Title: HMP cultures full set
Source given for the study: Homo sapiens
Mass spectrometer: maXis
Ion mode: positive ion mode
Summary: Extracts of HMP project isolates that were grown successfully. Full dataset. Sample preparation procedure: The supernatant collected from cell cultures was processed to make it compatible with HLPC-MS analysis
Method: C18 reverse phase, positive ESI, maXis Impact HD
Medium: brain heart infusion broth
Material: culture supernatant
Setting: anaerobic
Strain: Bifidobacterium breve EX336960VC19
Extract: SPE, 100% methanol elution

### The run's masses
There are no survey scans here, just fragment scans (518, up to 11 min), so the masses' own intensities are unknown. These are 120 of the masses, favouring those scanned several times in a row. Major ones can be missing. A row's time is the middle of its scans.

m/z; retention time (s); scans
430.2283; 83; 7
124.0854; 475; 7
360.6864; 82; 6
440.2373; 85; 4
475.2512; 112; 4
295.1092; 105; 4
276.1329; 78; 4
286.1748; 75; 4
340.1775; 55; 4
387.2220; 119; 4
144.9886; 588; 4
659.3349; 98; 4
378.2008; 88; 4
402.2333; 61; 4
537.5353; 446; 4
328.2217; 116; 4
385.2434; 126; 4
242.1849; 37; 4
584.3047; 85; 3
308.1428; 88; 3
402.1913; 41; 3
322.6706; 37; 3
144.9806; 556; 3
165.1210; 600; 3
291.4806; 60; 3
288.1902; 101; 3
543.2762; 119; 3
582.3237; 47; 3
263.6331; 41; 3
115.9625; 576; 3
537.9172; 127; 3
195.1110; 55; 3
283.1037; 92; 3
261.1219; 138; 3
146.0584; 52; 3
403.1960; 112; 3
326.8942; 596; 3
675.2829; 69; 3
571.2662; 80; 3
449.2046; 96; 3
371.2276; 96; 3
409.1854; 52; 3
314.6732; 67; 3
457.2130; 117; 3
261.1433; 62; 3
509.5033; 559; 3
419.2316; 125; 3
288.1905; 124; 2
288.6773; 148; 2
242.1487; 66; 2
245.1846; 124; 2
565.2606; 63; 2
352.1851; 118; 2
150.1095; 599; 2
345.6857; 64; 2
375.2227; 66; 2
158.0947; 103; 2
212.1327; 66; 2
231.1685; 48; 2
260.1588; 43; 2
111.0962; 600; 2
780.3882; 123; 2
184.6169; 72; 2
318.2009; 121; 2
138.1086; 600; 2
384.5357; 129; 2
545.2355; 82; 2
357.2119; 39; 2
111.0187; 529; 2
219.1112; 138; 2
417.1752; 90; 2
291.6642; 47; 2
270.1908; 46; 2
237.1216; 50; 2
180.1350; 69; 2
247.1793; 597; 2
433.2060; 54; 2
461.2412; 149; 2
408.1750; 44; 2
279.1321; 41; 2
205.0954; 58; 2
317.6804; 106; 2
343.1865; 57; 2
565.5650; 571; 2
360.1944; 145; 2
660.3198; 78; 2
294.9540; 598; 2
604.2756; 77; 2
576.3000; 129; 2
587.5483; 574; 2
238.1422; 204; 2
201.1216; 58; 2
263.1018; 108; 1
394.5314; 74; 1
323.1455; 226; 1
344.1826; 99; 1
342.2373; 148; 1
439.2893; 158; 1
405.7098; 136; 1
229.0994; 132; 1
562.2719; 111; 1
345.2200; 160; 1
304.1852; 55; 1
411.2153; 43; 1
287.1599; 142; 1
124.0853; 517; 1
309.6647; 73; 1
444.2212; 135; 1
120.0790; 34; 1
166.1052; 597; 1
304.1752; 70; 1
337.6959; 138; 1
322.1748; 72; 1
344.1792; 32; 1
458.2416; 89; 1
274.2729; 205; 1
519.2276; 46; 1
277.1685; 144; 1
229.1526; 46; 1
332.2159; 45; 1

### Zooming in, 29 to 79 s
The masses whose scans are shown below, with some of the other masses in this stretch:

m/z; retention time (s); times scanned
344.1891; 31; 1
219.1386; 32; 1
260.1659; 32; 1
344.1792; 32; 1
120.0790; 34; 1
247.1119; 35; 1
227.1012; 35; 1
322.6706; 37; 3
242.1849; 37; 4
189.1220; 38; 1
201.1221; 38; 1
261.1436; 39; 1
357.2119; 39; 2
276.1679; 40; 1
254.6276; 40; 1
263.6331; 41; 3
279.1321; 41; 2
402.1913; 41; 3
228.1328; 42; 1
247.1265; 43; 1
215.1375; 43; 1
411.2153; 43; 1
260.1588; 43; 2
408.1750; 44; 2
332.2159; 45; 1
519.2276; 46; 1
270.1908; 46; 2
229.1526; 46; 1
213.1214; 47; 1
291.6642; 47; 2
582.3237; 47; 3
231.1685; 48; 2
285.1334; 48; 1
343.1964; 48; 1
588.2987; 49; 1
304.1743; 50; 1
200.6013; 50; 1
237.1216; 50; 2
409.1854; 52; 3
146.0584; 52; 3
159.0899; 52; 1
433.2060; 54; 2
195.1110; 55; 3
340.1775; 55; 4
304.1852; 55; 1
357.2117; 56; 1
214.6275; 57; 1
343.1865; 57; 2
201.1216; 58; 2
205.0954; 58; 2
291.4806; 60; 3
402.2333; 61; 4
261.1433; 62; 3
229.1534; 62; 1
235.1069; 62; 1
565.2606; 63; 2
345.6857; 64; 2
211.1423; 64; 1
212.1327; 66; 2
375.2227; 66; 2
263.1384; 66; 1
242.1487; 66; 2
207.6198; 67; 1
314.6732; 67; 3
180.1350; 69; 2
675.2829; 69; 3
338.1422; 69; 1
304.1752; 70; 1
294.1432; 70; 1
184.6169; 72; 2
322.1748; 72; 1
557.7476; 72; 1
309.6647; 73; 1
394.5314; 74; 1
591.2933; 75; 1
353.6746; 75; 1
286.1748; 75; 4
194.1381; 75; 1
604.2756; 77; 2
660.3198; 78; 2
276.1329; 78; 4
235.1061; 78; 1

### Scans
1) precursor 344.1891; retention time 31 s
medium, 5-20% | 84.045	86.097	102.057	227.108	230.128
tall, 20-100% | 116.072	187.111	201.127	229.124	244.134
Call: By mass alone: 86.097 C5H12N+, 84.045 C4H6NO+. Formula: undetermined. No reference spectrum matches.

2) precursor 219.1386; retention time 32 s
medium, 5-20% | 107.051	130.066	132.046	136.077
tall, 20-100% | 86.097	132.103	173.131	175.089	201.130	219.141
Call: By mass alone: 86.097 C5H12N+. Often a marker: 86.097 (leucine or isoleucine immonium); isomers are possible. Formula: undetermined. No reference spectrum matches.

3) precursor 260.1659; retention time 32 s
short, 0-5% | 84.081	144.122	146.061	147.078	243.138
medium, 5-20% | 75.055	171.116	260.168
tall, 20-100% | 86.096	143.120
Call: By mass alone: 86.096 C5H12N+. Often a marker: 86.096 (leucine or isoleucine immonium); isomers are possible. Formula: undetermined. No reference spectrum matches.

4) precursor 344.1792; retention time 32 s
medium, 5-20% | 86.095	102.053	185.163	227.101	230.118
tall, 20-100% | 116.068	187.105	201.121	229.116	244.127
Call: Composition C15H26N3O6+; not identified further. This scan alone may not settle the call.

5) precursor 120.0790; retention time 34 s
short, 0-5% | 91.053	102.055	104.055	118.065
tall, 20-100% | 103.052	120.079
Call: Mass differences fit NH3 to 103.052. Formula: undetermined. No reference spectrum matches.

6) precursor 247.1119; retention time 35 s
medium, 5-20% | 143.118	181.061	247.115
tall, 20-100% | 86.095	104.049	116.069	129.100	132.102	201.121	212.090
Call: Composition C10H19N2O3S+; not identified further. This scan alone may not settle the call. Some main peaks are unassigned, so the spectrum may be mixed.

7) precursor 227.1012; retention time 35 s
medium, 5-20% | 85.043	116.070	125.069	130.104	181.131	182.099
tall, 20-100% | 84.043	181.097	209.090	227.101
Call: Ion C10H15N2O4+, likely [M+H]+ of C10H14N2O4; structure open. This scan alone may not settle the call. Confidence 0.74.
Peak formulas, by exact mass:
- m/z 84.043 C4H6NO+
- m/z 116.070 C5H10NO2+
- m/z 125.069 C6H9N2O+
- m/z 181.097 C9H13N2O2+
- m/z 209.090 C10H13N2O3+
- m/z 227.101 C10H15N2O4+ (precursor)

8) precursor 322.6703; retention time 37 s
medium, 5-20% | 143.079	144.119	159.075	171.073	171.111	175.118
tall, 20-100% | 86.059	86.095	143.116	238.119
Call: By mass alone: 86.095 C5H12N+, 86.059 C4H8NO+. Often a marker: 86.095 (leucine or isoleucine immonium); isomers are possible. Formula: undetermined. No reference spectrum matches.

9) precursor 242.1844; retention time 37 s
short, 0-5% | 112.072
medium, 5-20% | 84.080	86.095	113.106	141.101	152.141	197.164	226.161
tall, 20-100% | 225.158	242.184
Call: Ion C12H24N3O2+, likely [M+H]+ of C12H23N3O2; structure open. This scan alone may not settle the call. Confidence 0.73.
Peak formulas, by exact mass:
- m/z 84.080 C5H10N+
- m/z 86.095 C5H12N+
- m/z 113.106 C6H13N2+
- m/z 197.164 C11H21N2O+
- m/z 225.158 C12H21N2O2+
- m/z 242.184 C12H24N3O2+ (precursor)

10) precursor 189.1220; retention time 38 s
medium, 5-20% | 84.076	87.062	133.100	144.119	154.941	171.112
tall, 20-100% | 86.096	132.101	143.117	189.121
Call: Ion C8H17N2O3+, likely [M+H]+ of C8H16N2O3; structure open. Confidence 0.92. Likely class: Carboxylic acids and derivatives. This scan alone may not settle the call.
Peak formulas, by exact mass:
- m/z 86.096 C5H12N+
- m/z 132.101 C6H14NO2+
- m/z 143.117 C7H15N2O+
- m/z 171.112 C8H15N2O2+
- m/z 189.121 C8H17N2O3+ (precursor)

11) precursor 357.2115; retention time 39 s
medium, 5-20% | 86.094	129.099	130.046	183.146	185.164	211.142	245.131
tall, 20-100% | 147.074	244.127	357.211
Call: Tentatively Ile-Pro-Gln, CCC(C)C(N)C(=O)N1CCCC1C(=O)NC(CCC(N)=O)C(=O)O or a related isomer (C16H28N4O5, [M+H]+). Confidence 0.52.
Possible structures for C16H28N4O5 [M+H]+ (probability):
- 26% Ile-Pro-Gln, CCC(C)C(N)C(=O)N1CCCC1C(=O)NC(CCC(N)=O)C(=O)O
- 15% Leu-Pro-Gln, CC(C)CC(N)C(=O)N1CCCC1C(=O)NC(CCC(N)=O)C(=O)O
- 59% none of these
Peak formulas, by exact mass:
- m/z 185.164 C10H21N2O+
- m/z 211.142 C11H19N2O2+
- m/z 244.127 C10H18N3O4+
- m/z 357.211 C16H29N4O5+ (precursor)

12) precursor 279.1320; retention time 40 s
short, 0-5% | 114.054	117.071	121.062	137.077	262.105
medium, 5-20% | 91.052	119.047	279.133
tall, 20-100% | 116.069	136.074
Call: Composition C14H19N2O4+; not identified further. This scan alone may not settle the call.

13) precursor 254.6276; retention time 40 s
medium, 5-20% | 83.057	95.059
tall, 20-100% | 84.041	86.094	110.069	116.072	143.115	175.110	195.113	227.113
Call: Formula: undetermined. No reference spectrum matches.

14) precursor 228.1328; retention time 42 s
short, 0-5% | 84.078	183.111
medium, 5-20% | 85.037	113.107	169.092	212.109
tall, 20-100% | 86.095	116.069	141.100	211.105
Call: Composition C10H18N3O3+; not identified further. This scan alone may not settle the call.

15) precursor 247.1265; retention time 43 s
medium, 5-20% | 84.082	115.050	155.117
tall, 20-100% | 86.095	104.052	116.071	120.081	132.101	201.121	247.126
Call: Mass differences fit CH2O2 to 201.121. By mass alone: 86.095 C5H12N+, 84.082 C5H10N+. Often a marker: 86.095 (leucine or isoleucine immonium); isomers are possible. Formula: undetermined. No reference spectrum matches.

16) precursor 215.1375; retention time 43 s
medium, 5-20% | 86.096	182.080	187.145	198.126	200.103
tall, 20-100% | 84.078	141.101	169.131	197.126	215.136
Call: Mass differences fit H2O to 197.126, CH2O2 to 169.131, C5H7NO3 to 86.096. By mass alone: 86.096 C5H12N+. Often a marker: 86.096 (leucine or isoleucine immonium); isomers are possible. Formula: undetermined. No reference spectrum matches.

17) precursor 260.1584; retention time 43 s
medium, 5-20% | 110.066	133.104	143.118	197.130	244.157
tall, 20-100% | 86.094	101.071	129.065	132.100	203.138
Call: Composition C11H22N3O4+; not identified further. This scan alone may not settle the call. Some main peaks are unassigned, so the spectrum may be mixed.

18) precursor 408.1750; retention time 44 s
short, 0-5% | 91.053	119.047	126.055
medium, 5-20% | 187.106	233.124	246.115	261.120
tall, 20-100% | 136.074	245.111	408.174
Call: Likely Tyr-Pro-Glu, NC(Cc1ccc(O)cc1)C(=O)N1CCCC1C(=O)NC(CCC(=O)O)C(=O)O or a close isomer (C19H25N3O7, [M+H]+). Confidence 0.74. Likely class: Polypeptides.
Peak formulas, by exact mass:
- m/z 187.106 C8H15N2O3+
- m/z 245.111 C10H17N2O5+
- m/z 408.174 C19H26N3O7+ (precursor)

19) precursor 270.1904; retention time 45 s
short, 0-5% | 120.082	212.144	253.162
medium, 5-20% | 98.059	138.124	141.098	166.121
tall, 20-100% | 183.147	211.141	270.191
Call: Tentatively cyclo(L-Leu-Arg), CC(C)CC1NC(=O)C(CCCNC(=N)N)NC1=O or a related isomer (C12H23N5O2, [M+H]+). Confidence 0.52. Likely class: Carboxylic acids and derivatives.
Possible structures for C12H23N5O2 [M+H]+ (probability):
- 44% cyclo(L-Leu-Arg), CC(C)CC1NC(=O)C(CCCNC(=N)N)NC1=O
- 7% CCC(C)C1NC(=O)C(CCCNC(=N)N)NC1=O (in silico)
- 49% none of these
Peak formulas, by exact mass:
- m/z 166.121 C8H14N4+•
- m/z 211.141 C9H17N5O+•
- m/z 270.191 C12H24N5O2+ (precursor)

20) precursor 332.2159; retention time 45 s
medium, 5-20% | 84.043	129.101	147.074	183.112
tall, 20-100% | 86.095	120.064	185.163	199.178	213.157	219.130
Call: Composition C15H30N3O5+; not identified further. This scan alone may not settle the call.

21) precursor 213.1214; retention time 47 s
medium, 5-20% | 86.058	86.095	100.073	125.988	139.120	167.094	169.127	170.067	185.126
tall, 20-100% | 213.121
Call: Tentative composition C10H17N2O3+. This scan alone may not settle the call.

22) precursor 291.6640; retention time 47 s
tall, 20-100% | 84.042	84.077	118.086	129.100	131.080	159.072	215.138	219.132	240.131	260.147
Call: Formula: undetermined. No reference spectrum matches.

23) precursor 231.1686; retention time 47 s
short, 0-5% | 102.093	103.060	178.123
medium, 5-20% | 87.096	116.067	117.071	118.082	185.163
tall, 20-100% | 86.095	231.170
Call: Ion C11H23N2O3+, likely [M+H]+ of C11H22N2O3; structure open. Confidence 0.86. Likely class: Carboxylic acids and derivatives. This scan alone may not settle the call.
Possible structures for C11H22N2O3 [M+H]+ (probability):
- 29% CCCCNCC(=O)NC(C(=O)O)C(C)C
- 3% H-Ile-Val-OH, CCC(C)C(N)C(=O)NC(C(=O)O)C(C)C
- 3% Valylleucine, CC(C)CC(NC(=O)C(N)C(C)C)C(=O)O
- 65% none of these
Peak formulas, by exact mass:
- m/z 86.095 C5H12N+
- m/z 117.071 C9H9+
- m/z 185.163 C10H21N2O+
- m/z 231.170 C11H23N2O3+ (precursor)

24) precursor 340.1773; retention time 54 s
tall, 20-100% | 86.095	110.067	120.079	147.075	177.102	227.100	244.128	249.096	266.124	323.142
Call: Tentative composition C18H22N5O2+. This scan alone may not settle the call. Some main peaks are unassigned, so the spectrum may be mixed.

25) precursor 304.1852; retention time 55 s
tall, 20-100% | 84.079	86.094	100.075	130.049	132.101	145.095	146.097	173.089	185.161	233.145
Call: Tentative composition C13H26N3O5+. Another ion of the same compound would help confirm this.

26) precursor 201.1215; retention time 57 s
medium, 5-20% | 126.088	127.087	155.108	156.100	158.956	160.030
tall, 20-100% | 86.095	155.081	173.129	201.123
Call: Ion C9H17N2O3+, likely [M+H]+ of C9H16N2O3; structure open. This scan alone may not settle the call. Confidence 0.77.
Peak formulas, by exact mass:
- m/z 86.095 C5H12N+
- m/z 127.087 C6H11N2O+
- m/z 155.081 C7H11N2O2+
- m/z 173.129 C8H17N2O2+
- m/z 201.123 C9H17N2O3+ (precursor)

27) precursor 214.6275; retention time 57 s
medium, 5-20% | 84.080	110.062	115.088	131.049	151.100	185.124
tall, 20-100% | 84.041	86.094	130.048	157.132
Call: Formula: undetermined. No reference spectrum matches.

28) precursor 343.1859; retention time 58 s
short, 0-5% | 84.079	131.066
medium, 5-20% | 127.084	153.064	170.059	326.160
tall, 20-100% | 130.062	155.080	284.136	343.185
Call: Tentatively NC(N)=NCCCC1NC(=O)C(Cc2c[nH]c3ccccc23)NC1=O or a related isomer (C17H22N6O2, [M+H]+). Confidence 0.50.
Peak formulas, by exact mass:
- m/z 130.062 C4H8N3O2+
- m/z 155.080 C5H9N5O+•
- m/z 170.059 C11H8NO+
- m/z 326.160 C17H20N5O2+
- m/z 343.185 C17H23N6O2+ (precursor)

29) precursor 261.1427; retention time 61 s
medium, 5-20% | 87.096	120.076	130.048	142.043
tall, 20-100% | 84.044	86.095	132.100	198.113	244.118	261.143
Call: Composition C11H21N2O5+; not identified further. This scan alone may not settle the call.

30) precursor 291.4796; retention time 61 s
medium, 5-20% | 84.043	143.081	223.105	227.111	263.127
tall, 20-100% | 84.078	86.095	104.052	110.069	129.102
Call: By mass alone: 86.095 C5H12N+. Often a marker: 86.095 (leucine or isoleucine immonium); isomers are possible. Formula: undetermined. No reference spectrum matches.

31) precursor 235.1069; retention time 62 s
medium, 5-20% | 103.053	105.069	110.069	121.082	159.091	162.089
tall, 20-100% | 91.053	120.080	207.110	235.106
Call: Ion C12H15N2O3+, likely [M+H]+ of C12H14N2O3; structure open. Confidence 0.84.
Possible structures for C12H14N2O3 [M+H]+ (probability):
- 12% CYCLO(-PHE-SER), O=C1NC(Cc2ccccc2)C(=O)NC1CO
- 4% CC(=N)C(=O)NC(Cc1ccccc1)C(=O)O (in silico)
- 84% none of these
Peak formulas, by exact mass:
- m/z 91.053 C7H7+
- m/z 103.053 C8H7+
- m/z 105.069 C8H9+
- m/z 159.091 C10H11N2+
- m/z 235.106 C12H15N2O3+ (precursor)

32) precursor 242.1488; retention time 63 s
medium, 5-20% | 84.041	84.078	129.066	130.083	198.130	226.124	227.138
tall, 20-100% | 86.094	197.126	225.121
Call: Composition C11H20N3O3+; not identified further. This scan alone may not settle the call. Some main peaks are unassigned, so the spectrum may be mixed.

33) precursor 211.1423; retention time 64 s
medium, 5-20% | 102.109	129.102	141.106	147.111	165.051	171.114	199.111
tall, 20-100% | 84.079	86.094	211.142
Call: Tentative composition C11H19N2O2+. This scan alone may not settle the call.

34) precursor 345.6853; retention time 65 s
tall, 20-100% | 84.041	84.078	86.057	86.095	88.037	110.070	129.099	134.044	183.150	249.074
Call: By mass alone: 86.095 C5H12N+. Often a marker: 86.095 (leucine or isoleucine immonium); isomers are possible. Formula: undetermined. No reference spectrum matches.

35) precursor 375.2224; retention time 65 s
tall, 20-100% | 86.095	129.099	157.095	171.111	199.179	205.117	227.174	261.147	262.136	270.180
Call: Tentative composition C16H31N4O6+. This scan alone may not settle the call.

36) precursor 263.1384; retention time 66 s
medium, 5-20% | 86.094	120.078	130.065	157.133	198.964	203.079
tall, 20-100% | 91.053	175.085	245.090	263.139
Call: Tentative composition C14H19N2O3+. This scan alone may not settle the call.

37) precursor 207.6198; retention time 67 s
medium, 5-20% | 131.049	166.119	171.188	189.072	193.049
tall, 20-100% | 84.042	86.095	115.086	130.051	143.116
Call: Formula: undetermined. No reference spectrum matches.

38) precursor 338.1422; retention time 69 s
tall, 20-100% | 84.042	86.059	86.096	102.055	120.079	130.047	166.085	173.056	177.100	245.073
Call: By mass alone: 102.055 C4H8NO2+, 86.096 C5H12N+, 86.059 C4H8NO+. Often a marker: 86.096 (leucine or isoleucine immonium); isomers are possible. Formula: undetermined. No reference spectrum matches.

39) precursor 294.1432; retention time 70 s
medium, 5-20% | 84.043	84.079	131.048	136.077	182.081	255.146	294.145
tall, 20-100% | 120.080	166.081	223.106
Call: Ion C14H20N3O4+, likely [M+H]+ of C14H19N3O4; structure open. Confidence 0.80. Likely class: Carboxylic acids and derivatives.
Possible structures for C14H19N3O4 [M+H]+ (probability):
- 19% NC(=O)C(Cc1ccccc1)NC(=O)CCC(N)C(=O)O
- 6% Ala-Gly-Phe, CC(N)C(=O)NCC(=O)NC(Cc1ccccc1)C(=O)O
- 75% none of these
Peak formulas, by exact mass:
- m/z 166.081 C4H12N3O4+
- m/z 182.081 C9H12NO3+
- m/z 223.106 C11H15N2O3+
- m/z 294.145 C14H20N3O4+ (precursor)

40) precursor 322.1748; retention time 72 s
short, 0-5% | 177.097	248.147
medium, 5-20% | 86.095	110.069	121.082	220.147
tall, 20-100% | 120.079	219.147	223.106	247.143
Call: Likely Val-Phe-Gly, CC(C)C(N)C(=O)NC(Cc1ccccc1)C(=O)NCC(=O)O or a close isomer (C16H23N3O4, [M+H]+). Confidence 0.76.
Peak formulas, by exact mass:
- m/z 219.147 C13H19N2O+
- m/z 223.106 C11H15N2O3+
- m/z 247.143 C14H19N2O2+

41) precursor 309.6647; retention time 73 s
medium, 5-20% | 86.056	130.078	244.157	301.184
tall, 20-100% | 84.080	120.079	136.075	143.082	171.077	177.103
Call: By mass alone: 84.080 C5H10N+. Often a marker: 84.080 (lysine or pipecolate immonium); isomers are possible. Formula: undetermined. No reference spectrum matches.

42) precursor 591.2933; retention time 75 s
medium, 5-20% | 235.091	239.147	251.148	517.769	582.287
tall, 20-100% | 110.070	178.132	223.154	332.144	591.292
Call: Formula: undetermined. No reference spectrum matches.

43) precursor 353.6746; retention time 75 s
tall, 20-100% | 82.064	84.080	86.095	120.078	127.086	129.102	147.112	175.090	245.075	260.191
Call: By mass alone: 147.112 C6H15N2O2+, 86.095 C5H12N+, 84.080 C5H10N+. Often a marker: 86.095 (leucine or isoleucine immonium), 84.080 (lysine or pipecolate immonium); isomers are possible. Formula: undetermined. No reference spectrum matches.

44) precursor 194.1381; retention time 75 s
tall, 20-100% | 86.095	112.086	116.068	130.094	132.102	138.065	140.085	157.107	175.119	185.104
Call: By mass alone: 86.095 C5H12N+. Often a marker: 86.095 (leucine or isoleucine immonium); isomers are possible. Formula: undetermined. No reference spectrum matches.

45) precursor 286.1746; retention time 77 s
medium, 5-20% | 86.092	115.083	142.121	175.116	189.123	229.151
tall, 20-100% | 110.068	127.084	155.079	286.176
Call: Composition C13H24N3O4+; not identified further. This scan alone may not settle the call.

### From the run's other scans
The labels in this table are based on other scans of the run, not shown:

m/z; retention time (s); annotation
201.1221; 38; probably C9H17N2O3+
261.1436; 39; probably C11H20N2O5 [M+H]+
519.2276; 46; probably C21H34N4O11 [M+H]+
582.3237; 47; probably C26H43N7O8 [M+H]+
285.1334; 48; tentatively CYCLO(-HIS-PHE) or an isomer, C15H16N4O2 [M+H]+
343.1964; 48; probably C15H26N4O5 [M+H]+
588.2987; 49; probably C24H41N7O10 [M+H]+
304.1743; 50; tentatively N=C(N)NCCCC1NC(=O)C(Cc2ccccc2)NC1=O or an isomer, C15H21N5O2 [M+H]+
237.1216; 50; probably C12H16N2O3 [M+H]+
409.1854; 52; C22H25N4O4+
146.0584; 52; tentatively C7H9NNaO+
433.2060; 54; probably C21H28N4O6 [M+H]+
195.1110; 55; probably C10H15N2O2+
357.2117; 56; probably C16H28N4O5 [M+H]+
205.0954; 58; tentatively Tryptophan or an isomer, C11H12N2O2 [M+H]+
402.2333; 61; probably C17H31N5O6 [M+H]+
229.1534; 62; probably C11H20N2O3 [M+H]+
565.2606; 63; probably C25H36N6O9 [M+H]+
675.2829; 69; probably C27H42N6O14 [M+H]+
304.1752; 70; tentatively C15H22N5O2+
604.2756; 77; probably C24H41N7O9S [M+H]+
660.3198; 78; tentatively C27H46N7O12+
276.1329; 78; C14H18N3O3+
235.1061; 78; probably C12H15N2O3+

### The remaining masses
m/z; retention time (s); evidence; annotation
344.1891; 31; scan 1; unknown
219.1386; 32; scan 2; unknown
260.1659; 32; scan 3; unknown
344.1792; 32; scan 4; probably C15H26N3O6+
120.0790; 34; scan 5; unknown
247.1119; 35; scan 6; probably C10H19N2O3S+ (the spectrum may be mixed)
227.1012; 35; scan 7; probably C10H14N2O4 [M+H]+
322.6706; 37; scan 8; unknown
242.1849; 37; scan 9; probably C12H23N3O2 [M+H]+
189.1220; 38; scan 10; probably C8H16N2O3 [M+H]+
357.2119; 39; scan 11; tentatively Ile-Pro-Gln or an isomer, C16H28N4O5 [M+H]+
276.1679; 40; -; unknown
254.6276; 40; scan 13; unknown
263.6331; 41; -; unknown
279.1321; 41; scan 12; probably C14H19N2O4+
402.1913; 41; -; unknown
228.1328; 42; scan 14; probably C10H18N3O3+
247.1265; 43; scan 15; unknown
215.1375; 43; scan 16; unknown
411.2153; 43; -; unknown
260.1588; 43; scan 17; probably C11H22N3O4+ (the spectrum may be mixed)
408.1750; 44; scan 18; likely Tyr-Pro-Glu or an isomer, C19H25N3O7 [M+H]+
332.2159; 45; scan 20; probably C15H30N3O5+
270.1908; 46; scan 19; tentatively cyclo(L-Leu-Arg) or an isomer, C12H23N5O2 [M+H]+
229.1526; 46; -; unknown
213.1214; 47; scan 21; tentatively C10H17N2O3+
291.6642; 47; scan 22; unknown
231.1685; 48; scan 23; probably C11H22N2O3 [M+H]+
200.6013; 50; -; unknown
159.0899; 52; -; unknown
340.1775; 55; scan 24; tentatively C18H22N5O2+ (the spectrum may be mixed)
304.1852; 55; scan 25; tentatively C13H26N3O5+
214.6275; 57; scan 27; unknown
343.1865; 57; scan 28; tentatively NC(N)=NCCCC1NC(=O)C(Cc2c[nH]c3ccccc23)NC1=O or an isomer, C17H22N6O2 [M+H]+
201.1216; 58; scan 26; probably C9H16N2O3 [M+H]+
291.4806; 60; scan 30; unknown
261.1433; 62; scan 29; probably C11H21N2O5+
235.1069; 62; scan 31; probably C12H14N2O3 [M+H]+
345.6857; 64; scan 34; unknown
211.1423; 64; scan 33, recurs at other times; tentatively C11H19N2O2+ (perhaps background, or a peak's tail)
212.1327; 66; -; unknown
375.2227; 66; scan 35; tentatively C16H31N4O6+
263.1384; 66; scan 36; tentatively C14H19N2O3+
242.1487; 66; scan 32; probably C11H20N3O3+ (the spectrum may be mixed)
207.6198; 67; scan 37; unknown
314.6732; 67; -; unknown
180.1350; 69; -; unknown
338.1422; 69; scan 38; unknown
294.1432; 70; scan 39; probably C14H19N3O4 [M+H]+
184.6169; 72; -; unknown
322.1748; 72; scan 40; likely Val-Phe-Gly or an isomer, C16H23N3O4 [M+H]+
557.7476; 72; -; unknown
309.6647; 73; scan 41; unknown
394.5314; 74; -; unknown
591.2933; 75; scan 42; unknown
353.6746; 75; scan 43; unknown
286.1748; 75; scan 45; probably C13H24N3O4+
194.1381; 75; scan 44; unknown